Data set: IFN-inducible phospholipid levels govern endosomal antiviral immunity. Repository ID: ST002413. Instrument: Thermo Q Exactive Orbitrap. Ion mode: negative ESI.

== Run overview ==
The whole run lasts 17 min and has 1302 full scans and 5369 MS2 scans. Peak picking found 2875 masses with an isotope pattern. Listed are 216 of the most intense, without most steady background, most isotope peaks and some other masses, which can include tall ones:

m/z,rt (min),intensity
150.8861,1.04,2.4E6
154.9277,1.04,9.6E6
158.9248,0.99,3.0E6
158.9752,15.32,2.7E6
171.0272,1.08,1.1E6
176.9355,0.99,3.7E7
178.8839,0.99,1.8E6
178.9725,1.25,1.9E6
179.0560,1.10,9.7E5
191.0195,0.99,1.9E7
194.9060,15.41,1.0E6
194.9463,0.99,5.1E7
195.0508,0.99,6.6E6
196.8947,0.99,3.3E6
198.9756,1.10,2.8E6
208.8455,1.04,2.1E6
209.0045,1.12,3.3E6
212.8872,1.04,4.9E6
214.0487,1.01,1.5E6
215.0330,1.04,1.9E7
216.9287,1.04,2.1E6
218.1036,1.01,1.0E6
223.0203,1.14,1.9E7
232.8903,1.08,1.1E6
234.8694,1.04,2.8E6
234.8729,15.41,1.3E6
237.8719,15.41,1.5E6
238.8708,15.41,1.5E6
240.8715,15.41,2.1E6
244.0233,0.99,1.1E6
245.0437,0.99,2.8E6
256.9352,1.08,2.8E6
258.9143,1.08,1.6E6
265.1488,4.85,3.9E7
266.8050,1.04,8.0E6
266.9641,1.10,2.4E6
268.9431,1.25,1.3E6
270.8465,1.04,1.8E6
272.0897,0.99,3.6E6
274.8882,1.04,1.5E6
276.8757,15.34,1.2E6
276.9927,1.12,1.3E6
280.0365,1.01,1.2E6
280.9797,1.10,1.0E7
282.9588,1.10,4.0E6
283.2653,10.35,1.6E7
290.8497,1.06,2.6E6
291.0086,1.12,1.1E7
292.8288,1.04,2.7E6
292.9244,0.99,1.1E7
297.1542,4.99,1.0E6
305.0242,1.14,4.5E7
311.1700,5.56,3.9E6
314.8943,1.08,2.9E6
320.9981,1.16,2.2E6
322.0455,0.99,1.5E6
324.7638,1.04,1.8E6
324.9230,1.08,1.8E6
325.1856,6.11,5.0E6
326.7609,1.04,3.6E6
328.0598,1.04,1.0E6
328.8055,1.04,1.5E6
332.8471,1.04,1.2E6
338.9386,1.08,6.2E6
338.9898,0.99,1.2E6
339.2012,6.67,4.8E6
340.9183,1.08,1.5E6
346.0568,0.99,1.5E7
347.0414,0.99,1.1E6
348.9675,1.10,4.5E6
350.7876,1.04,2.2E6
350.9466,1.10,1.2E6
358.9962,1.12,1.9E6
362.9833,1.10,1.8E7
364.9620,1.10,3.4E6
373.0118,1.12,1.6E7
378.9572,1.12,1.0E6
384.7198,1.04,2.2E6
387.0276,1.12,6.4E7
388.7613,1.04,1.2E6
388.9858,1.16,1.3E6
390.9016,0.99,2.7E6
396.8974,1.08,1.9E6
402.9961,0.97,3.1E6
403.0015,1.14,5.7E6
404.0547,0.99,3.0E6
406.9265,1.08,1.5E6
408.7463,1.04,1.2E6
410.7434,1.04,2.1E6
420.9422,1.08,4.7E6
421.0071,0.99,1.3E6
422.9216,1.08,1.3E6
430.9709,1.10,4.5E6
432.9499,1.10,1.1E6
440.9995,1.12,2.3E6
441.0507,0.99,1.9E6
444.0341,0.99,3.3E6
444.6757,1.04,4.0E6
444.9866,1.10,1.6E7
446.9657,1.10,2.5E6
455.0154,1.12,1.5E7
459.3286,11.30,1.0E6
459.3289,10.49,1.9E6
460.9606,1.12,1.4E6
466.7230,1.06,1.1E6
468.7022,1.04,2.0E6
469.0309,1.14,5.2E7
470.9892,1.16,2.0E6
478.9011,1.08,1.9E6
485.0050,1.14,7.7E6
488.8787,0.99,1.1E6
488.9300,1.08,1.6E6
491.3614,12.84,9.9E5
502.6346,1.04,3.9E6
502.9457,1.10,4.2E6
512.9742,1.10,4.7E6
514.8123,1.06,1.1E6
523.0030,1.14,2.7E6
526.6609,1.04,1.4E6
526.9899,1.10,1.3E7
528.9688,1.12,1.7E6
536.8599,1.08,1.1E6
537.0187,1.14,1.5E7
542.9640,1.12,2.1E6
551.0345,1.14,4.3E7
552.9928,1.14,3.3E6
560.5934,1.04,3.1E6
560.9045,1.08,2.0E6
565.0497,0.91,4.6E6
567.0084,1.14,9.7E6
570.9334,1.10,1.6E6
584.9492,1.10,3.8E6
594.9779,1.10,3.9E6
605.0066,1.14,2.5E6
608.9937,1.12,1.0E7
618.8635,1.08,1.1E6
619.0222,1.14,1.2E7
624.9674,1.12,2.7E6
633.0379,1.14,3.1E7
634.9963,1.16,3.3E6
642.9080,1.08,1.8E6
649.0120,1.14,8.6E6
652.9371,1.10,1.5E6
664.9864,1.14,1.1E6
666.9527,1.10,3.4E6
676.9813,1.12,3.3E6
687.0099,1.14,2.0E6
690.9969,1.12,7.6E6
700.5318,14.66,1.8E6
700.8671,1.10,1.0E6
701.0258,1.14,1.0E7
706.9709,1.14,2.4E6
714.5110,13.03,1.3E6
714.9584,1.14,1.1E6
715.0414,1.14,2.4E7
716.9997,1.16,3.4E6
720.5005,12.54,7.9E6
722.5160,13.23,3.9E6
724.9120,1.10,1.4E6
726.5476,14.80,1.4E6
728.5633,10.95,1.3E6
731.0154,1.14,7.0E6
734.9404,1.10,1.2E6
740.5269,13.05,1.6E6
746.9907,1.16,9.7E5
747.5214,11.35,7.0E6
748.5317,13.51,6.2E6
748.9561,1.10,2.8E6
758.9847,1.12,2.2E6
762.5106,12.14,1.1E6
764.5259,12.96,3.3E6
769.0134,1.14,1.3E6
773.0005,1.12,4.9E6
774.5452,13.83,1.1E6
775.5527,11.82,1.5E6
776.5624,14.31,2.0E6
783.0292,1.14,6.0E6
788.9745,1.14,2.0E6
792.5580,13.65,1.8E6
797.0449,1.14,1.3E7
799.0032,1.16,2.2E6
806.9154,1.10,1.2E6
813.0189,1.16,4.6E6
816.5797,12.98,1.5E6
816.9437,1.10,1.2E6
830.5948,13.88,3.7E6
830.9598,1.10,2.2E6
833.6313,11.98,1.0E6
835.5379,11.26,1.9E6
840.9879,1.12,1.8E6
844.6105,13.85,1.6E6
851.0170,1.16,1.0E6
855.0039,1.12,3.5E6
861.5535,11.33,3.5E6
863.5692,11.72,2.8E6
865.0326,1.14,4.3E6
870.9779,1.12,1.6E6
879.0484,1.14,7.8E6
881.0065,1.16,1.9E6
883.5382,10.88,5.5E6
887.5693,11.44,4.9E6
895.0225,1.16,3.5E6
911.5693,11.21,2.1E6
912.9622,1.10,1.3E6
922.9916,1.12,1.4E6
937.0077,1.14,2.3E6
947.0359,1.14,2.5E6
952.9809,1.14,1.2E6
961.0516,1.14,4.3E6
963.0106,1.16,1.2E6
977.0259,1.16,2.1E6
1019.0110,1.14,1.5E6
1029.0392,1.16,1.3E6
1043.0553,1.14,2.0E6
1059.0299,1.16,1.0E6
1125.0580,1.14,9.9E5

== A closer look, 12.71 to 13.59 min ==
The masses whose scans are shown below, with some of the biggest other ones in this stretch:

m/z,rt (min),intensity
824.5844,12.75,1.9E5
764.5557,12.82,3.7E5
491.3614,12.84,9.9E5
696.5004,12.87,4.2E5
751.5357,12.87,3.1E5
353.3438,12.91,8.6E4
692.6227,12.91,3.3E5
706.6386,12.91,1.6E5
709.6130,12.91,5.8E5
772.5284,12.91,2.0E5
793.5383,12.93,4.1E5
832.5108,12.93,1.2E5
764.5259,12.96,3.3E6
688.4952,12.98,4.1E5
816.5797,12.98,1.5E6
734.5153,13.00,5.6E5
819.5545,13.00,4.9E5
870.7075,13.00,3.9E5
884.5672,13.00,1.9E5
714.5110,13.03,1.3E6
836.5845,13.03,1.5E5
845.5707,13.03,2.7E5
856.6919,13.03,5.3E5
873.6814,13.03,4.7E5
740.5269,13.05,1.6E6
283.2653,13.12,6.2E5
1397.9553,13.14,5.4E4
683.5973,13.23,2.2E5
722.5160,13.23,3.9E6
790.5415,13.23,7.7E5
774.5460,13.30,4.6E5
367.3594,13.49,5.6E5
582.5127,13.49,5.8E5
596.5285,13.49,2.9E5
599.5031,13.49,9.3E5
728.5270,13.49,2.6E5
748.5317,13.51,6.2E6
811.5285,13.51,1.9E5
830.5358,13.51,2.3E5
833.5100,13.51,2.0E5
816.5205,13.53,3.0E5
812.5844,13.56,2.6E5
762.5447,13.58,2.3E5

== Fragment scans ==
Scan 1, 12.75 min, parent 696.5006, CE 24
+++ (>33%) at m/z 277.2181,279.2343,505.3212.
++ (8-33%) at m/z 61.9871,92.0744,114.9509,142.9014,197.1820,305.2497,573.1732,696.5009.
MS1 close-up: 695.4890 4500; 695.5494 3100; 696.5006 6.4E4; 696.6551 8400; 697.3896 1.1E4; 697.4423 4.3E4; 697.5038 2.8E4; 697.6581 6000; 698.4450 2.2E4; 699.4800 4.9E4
Tentative composition C39H71NO7P-.
Peak formulas, by exact mass:
696.5009 = C39H71NO7P- (precursor)
305.2497 = C20H33O2-
279.2343 = C18H31O2-
277.2181 = C18H29O2-

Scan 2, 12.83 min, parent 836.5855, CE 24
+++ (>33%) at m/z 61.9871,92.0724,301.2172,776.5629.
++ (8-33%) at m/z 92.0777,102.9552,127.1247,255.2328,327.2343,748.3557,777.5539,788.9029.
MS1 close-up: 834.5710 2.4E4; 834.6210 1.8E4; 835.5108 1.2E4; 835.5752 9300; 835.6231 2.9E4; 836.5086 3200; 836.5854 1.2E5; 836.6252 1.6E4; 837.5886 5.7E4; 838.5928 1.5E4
The ion is C47H83NO9P-. Class: Glycerophospholipids.
Peak formulas, by exact mass:
776.5629 = C45H79NO7P- loss of C2H4O2
327.2343 = C22H31O2-
301.2172 = C20H29O2-
255.2328 = C16H31O2-
92.0724 = C3H10NO2-

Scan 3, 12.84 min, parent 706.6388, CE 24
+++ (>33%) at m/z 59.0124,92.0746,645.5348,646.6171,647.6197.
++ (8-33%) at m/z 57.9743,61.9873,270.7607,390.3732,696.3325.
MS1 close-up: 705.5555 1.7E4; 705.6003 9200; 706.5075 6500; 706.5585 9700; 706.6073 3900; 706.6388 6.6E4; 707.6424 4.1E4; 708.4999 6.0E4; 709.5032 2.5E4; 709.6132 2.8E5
The ion is C44H84NO5-.

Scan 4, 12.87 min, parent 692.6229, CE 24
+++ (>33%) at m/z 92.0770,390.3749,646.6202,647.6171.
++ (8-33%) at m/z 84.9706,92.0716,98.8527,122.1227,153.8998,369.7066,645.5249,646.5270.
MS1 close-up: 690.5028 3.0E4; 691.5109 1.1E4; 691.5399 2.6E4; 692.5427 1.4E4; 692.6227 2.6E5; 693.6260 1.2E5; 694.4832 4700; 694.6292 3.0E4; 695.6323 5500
Appears at about the same time as scan 3, and together they fit one molecule, C42H81NO3, as [M+CH3COO]- there and [M+HCOO]- here. So this ion is probably C43H82NO5-.

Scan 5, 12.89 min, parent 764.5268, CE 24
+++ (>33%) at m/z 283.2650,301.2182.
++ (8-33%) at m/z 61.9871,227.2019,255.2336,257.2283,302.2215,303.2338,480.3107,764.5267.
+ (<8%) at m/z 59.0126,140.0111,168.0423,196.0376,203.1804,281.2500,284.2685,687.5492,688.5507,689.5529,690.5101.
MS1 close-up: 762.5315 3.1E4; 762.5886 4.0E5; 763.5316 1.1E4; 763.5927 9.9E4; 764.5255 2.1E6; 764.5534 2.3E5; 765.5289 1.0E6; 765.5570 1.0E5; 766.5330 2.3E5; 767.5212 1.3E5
The fragments point to phosphatidylethanolamine: PE 18:0_20:5, C43H76NO8P, [M-H]-. Chain lengths come from the fragments; sn-positions and double-bond positions are open.
Peak formulas, by exact mass:
764.5267 = C43H75NO8P- (precursor)
480.3107 = C23H47NO7P-
303.2338 = C20H31O2-
301.2182 = C20H29O2-
283.2650 = C18H35O2-
281.2500 = C18H33O2-
257.2283 = C19H29-
255.2336 = C16H31O2-
227.2019 = C14H27O2-
196.0376 = C5H11NO5P-

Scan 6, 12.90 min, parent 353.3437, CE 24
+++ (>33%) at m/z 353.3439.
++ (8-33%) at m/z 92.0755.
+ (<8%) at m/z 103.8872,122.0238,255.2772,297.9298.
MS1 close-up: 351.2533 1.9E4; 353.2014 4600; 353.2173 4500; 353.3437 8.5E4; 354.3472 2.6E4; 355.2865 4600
Tentative composition C23H45O2-.

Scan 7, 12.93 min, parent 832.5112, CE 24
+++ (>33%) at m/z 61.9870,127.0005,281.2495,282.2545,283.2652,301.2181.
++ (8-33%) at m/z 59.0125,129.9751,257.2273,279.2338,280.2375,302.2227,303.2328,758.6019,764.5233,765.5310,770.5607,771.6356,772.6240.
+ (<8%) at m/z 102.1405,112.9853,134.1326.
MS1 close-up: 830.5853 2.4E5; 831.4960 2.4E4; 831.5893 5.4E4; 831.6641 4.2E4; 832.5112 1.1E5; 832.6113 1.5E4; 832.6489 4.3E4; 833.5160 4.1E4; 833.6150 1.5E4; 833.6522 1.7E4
Comes out with scan 5, and together they fit one molecule, C43H76NO8P, as [M-H]- there and [M-H+HCOONa]- here. That would make the ion C44H76NNaO10P-.
Peak formulas, by exact mass:
303.2328 = C20H31O2-
301.2181 = C20H29O2-
283.2652 = C18H35O2-
281.2495 = C18H33O2-
279.2338 = C18H31O2-
257.2273 = C19H29-
112.9853 = C2H2NaO4-

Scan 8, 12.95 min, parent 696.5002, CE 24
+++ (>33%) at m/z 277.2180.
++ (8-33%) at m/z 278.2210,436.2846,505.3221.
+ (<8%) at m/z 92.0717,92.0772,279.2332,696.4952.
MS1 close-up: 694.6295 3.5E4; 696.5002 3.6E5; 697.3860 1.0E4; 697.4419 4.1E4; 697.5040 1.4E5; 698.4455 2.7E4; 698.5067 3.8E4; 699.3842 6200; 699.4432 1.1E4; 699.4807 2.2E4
C39H71NO7P-; most likely C39H72NO7P as [M-H]-. No structure assigned. Class: Glycerophospholipids.
Peak formulas, by exact mass:
696.4952 = C39H71NO7P- (precursor)
436.2846 = C21H43NO6P-
279.2332 = C18H31O2-
277.2180 = C18H29O2-

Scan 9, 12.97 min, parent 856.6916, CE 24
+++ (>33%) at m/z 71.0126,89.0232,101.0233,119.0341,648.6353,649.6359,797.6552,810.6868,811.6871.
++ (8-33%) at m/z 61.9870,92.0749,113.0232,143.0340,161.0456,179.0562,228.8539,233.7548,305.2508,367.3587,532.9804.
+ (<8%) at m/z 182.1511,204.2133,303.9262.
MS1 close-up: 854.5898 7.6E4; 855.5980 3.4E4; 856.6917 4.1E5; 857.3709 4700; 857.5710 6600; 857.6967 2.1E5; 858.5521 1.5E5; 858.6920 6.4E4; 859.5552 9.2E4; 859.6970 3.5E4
The ion is C49H94NO10-.

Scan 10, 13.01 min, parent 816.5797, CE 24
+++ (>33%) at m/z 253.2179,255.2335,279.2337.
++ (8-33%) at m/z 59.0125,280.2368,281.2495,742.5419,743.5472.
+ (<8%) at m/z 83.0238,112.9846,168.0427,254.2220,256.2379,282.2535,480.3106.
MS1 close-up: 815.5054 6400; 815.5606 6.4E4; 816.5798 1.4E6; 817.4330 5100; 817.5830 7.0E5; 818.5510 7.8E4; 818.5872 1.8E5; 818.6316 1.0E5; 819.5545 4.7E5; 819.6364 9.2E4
Lipid: PC 34:2 (C42H80NO8P, [M+CH3COO]-).
Peak formulas, by exact mass:
742.5419 = C41H77NO8P- loss of C3H6O2
480.3106 = C23H47NO7P-
281.2495 = C18H33O2-
279.2337 = C18H31O2-
255.2335 = C16H31O2-
253.2179 = C16H29O2-

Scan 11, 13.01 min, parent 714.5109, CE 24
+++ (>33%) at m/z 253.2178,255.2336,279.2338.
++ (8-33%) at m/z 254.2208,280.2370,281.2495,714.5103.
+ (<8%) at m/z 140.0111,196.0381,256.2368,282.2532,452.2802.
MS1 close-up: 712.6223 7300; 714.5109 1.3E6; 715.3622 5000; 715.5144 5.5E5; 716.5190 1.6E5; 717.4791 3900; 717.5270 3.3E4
Fragments are those of a phosphatidylethanolamine. Mass fits PE 34:2, C39H74NO8P, as [M-H]-. Only the total of carbons and double bonds is known.
Peak formulas, by exact mass:
714.5103 = C39H73NO8P- (precursor)
452.2802 = C21H43NO7P-
281.2495 = C18H33O2-
279.2338 = C18H31O2-
255.2336 = C16H31O2-
253.2178 = C16H29O2-
196.0381 = C5H11NO5P-

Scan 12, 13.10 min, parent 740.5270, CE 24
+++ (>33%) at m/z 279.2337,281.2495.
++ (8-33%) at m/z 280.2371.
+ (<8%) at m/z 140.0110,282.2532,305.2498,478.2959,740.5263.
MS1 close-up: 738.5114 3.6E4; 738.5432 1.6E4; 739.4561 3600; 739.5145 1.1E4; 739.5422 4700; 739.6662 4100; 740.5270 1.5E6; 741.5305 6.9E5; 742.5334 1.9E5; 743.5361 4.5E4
The fragments point to phosphatidylethanolamine: PE 18:1_18:2, C41H76NO8P, [M-H]-. Double-bond positions are not determined.
Peak formulas, by exact mass:
740.5263 = C41H75NO8P- (precursor)
478.2959 = C23H45NO7P-
305.2498 = C20H33O2-
281.2495 = C18H33O2-
279.2337 = C18H31O2-

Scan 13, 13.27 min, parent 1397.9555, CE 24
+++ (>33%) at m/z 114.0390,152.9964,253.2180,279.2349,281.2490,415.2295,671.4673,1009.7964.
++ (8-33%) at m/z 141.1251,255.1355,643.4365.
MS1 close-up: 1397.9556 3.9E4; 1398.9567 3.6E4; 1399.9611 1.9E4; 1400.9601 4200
Tentative composition C77H139O17P2-.
Peak formulas, by exact mass:
415.2295 = C28H31O3-
281.2490 = C18H33O2-
253.2180 = C16H29O2-
152.9964 = C3H6O5P-

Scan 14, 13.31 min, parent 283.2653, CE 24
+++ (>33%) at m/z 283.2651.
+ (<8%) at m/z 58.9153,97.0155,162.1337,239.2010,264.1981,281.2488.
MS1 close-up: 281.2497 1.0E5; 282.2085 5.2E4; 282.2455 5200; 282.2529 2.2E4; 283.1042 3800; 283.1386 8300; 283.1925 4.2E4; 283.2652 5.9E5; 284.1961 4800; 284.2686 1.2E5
The ion is C18H35O2-. May be an in-source fragment.

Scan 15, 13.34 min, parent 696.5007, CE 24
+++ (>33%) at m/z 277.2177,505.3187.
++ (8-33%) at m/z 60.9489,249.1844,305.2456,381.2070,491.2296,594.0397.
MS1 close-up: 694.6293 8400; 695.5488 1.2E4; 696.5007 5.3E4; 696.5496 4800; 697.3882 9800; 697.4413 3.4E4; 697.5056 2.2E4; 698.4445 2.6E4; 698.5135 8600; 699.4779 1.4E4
C39H71NO7P-; most likely C39H72NO7P as [M-H]-. No structure assigned.

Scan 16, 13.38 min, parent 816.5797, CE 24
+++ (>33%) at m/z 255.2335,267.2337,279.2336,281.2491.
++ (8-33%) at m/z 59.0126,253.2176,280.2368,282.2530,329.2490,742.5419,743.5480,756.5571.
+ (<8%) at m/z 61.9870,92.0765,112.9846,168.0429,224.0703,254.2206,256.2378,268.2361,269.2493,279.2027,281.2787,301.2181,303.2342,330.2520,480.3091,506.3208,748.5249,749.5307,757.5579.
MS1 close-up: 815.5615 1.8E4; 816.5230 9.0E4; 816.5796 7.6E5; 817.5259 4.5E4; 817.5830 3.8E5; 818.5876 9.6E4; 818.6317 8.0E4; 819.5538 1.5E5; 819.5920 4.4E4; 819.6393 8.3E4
Tentative composition C44H83NO10P-.
Peak formulas, by exact mass:
756.5571 = C42H79NO8P- loss of C2H4O2
743.5480 = C41H78NO8P-•
742.5419 = C41H77NO8P- loss of C3H6O2
329.2490 = C22H33O2-
303.2342 = C20H31O2-
281.2491 = C18H33O2-
279.2336 = C18H31O2-
269.2493 = C17H33O2-
267.2337 = C17H31O2-
255.2335 = C16H31O2-
253.2176 = C16H29O2-
168.0429 = C4H11NO4P-

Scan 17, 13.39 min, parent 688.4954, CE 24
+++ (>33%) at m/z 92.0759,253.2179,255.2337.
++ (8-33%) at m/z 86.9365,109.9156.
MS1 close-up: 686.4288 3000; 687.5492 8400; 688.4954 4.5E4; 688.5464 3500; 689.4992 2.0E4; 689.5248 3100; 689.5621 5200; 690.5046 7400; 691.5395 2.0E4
Probably PE 32:1, C37H72NO8P, as [M-H]-.
Peak formulas, by exact mass:
255.2337 = C16H31O2-
253.2179 = C16H29O2-

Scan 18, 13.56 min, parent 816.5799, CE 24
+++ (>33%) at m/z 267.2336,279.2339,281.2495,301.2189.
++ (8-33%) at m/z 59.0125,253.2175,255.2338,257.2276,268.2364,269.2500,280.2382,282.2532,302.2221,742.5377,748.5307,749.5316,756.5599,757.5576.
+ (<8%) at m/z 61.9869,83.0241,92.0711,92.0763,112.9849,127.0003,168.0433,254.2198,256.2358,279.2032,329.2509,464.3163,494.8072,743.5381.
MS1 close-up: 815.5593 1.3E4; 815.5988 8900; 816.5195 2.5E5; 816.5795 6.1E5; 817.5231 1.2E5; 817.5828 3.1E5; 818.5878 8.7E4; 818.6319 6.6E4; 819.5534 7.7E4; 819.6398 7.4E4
Tentative composition C44H83NO10P-.
Peak formulas, by exact mass:
748.5307 = C43H75NO7P-
464.3163 = C23H47NO6P-
301.2189 = C20H29O2-
281.2495 = C18H33O2-
279.2339 = C18H31O2-
269.2500 = C17H33O2-
267.2336 = C17H31O2-
257.2276 = C19H29-
255.2338 = C16H31O2-
253.2175 = C16H29O2-
168.0433 = C4H11NO4P-

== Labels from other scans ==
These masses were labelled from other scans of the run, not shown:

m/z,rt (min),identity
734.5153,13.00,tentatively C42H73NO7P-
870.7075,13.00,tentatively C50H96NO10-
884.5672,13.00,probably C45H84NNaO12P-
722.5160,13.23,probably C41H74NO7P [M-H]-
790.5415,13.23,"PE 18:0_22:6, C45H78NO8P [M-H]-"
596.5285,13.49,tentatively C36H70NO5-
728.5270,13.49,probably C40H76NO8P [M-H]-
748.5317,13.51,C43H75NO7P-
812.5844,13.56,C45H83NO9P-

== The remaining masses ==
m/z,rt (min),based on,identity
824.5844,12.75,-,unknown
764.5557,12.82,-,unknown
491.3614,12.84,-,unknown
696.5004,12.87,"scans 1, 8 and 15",probably C39H72NO7P [M-H]-
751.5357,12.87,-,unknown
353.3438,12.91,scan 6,tentatively C23H45O2-
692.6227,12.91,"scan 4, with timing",probably [M+HCOO]- of the molecule that gives 706.6386 (C42H81NO3)
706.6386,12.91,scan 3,"probably C44H84NO5-, which with 692.6227 and 709.6130 fits [M+CH3COO]- of C42H81NO3"
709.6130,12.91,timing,probably [M+NO3]- of the molecule that gives 706.6386 (C42H81NO3)
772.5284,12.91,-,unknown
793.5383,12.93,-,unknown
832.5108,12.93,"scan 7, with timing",probably [M-H+HCOONa]- of the molecule that gives 764.5259 (PE 18:0_20:5)
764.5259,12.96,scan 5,"PE 18:0_20:5, C43H76NO8P [M-H]-"
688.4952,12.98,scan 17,"likely PE 32:1, C37H72NO8P [M-H]-"
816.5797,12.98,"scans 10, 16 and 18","PC 34:2, C42H80NO8P [M+CH3COO]-"
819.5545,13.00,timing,probably [M+NO3]- of the molecule that gives 816.5797 (PC 34:2)
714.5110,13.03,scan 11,"PE 34:2, C39H74NO8P [M-H]-"
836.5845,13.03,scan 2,C47H83NO9P-
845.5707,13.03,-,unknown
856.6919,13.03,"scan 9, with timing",probably [M+HCOO]- of the molecule that gives 870.7075 (tentatively C48H93NO8)
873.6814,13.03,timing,probably [M+NO3]- of the molecule that gives 870.7075 (tentatively C48H93NO8)
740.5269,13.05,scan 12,"PE 18:1_18:2, C41H76NO8P [M-H]-"
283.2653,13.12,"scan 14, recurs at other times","probably C18H35O2- (perhaps background, or a peak's tail)"
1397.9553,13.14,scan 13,tentatively C77H139O17P2-
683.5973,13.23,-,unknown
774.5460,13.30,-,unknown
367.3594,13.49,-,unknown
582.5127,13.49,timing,probably [M+HCOO]- of the molecule that gives 596.5285 (tentatively C34H67NO3)
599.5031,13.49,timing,probably [M+NO3]- of the molecule that gives 596.5285 (tentatively C34H67NO3)
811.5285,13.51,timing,probably [M+NO3]- of the molecule that gives 748.5317 (C43H76NO7P)
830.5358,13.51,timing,probably [M-H+CH3COONa]- of the molecule that gives 748.5317 (C43H76NO7P)
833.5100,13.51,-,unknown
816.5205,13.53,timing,probably [M-H+HCOONa]- of the molecule that gives 748.5317 (C43H76NO7P)
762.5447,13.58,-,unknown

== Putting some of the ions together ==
- At 12.91 min, 3 masses probably come from one molecule, C42H81NO3: 706.6386 [M+CH3COO]-, 692.6227 [M+HCOO]- and 709.6130 [M+NO3]-.
- At 12.96 min, 2 masses probably come from one molecule, PE 18:0_20:5 (C43H76NO8P): 764.5259 [M-H]- and 832.5108 [M-H+HCOONa]-.
- At 12.98 min, 2 masses probably come from one molecule, PC 34:2 (C42H80NO8P): 816.5797 [M+CH3COO]- and 819.5545 [M+NO3]-.
- At 13.00 min, 3 masses probably come from one molecule, C48H93NO8: 870.7075 [M+CH3COO]-, 856.6919 [M+HCOO]- and 873.6814 [M+NO3]-.
- At 13.49 min, 3 masses probably come from one molecule, C34H67NO3: 596.5285 [M+CH3COO]-, 582.5127 [M+HCOO]- and 599.5031 [M+NO3]-.
- At 13.51 min, 4 masses probably come from one molecule, C43H76NO7P: 748.5317 [M-H]-, 811.5285 [M+NO3]-, 816.5205 [M-H+HCOONa]- and 830.5358 [M-H+CH3COONa]-.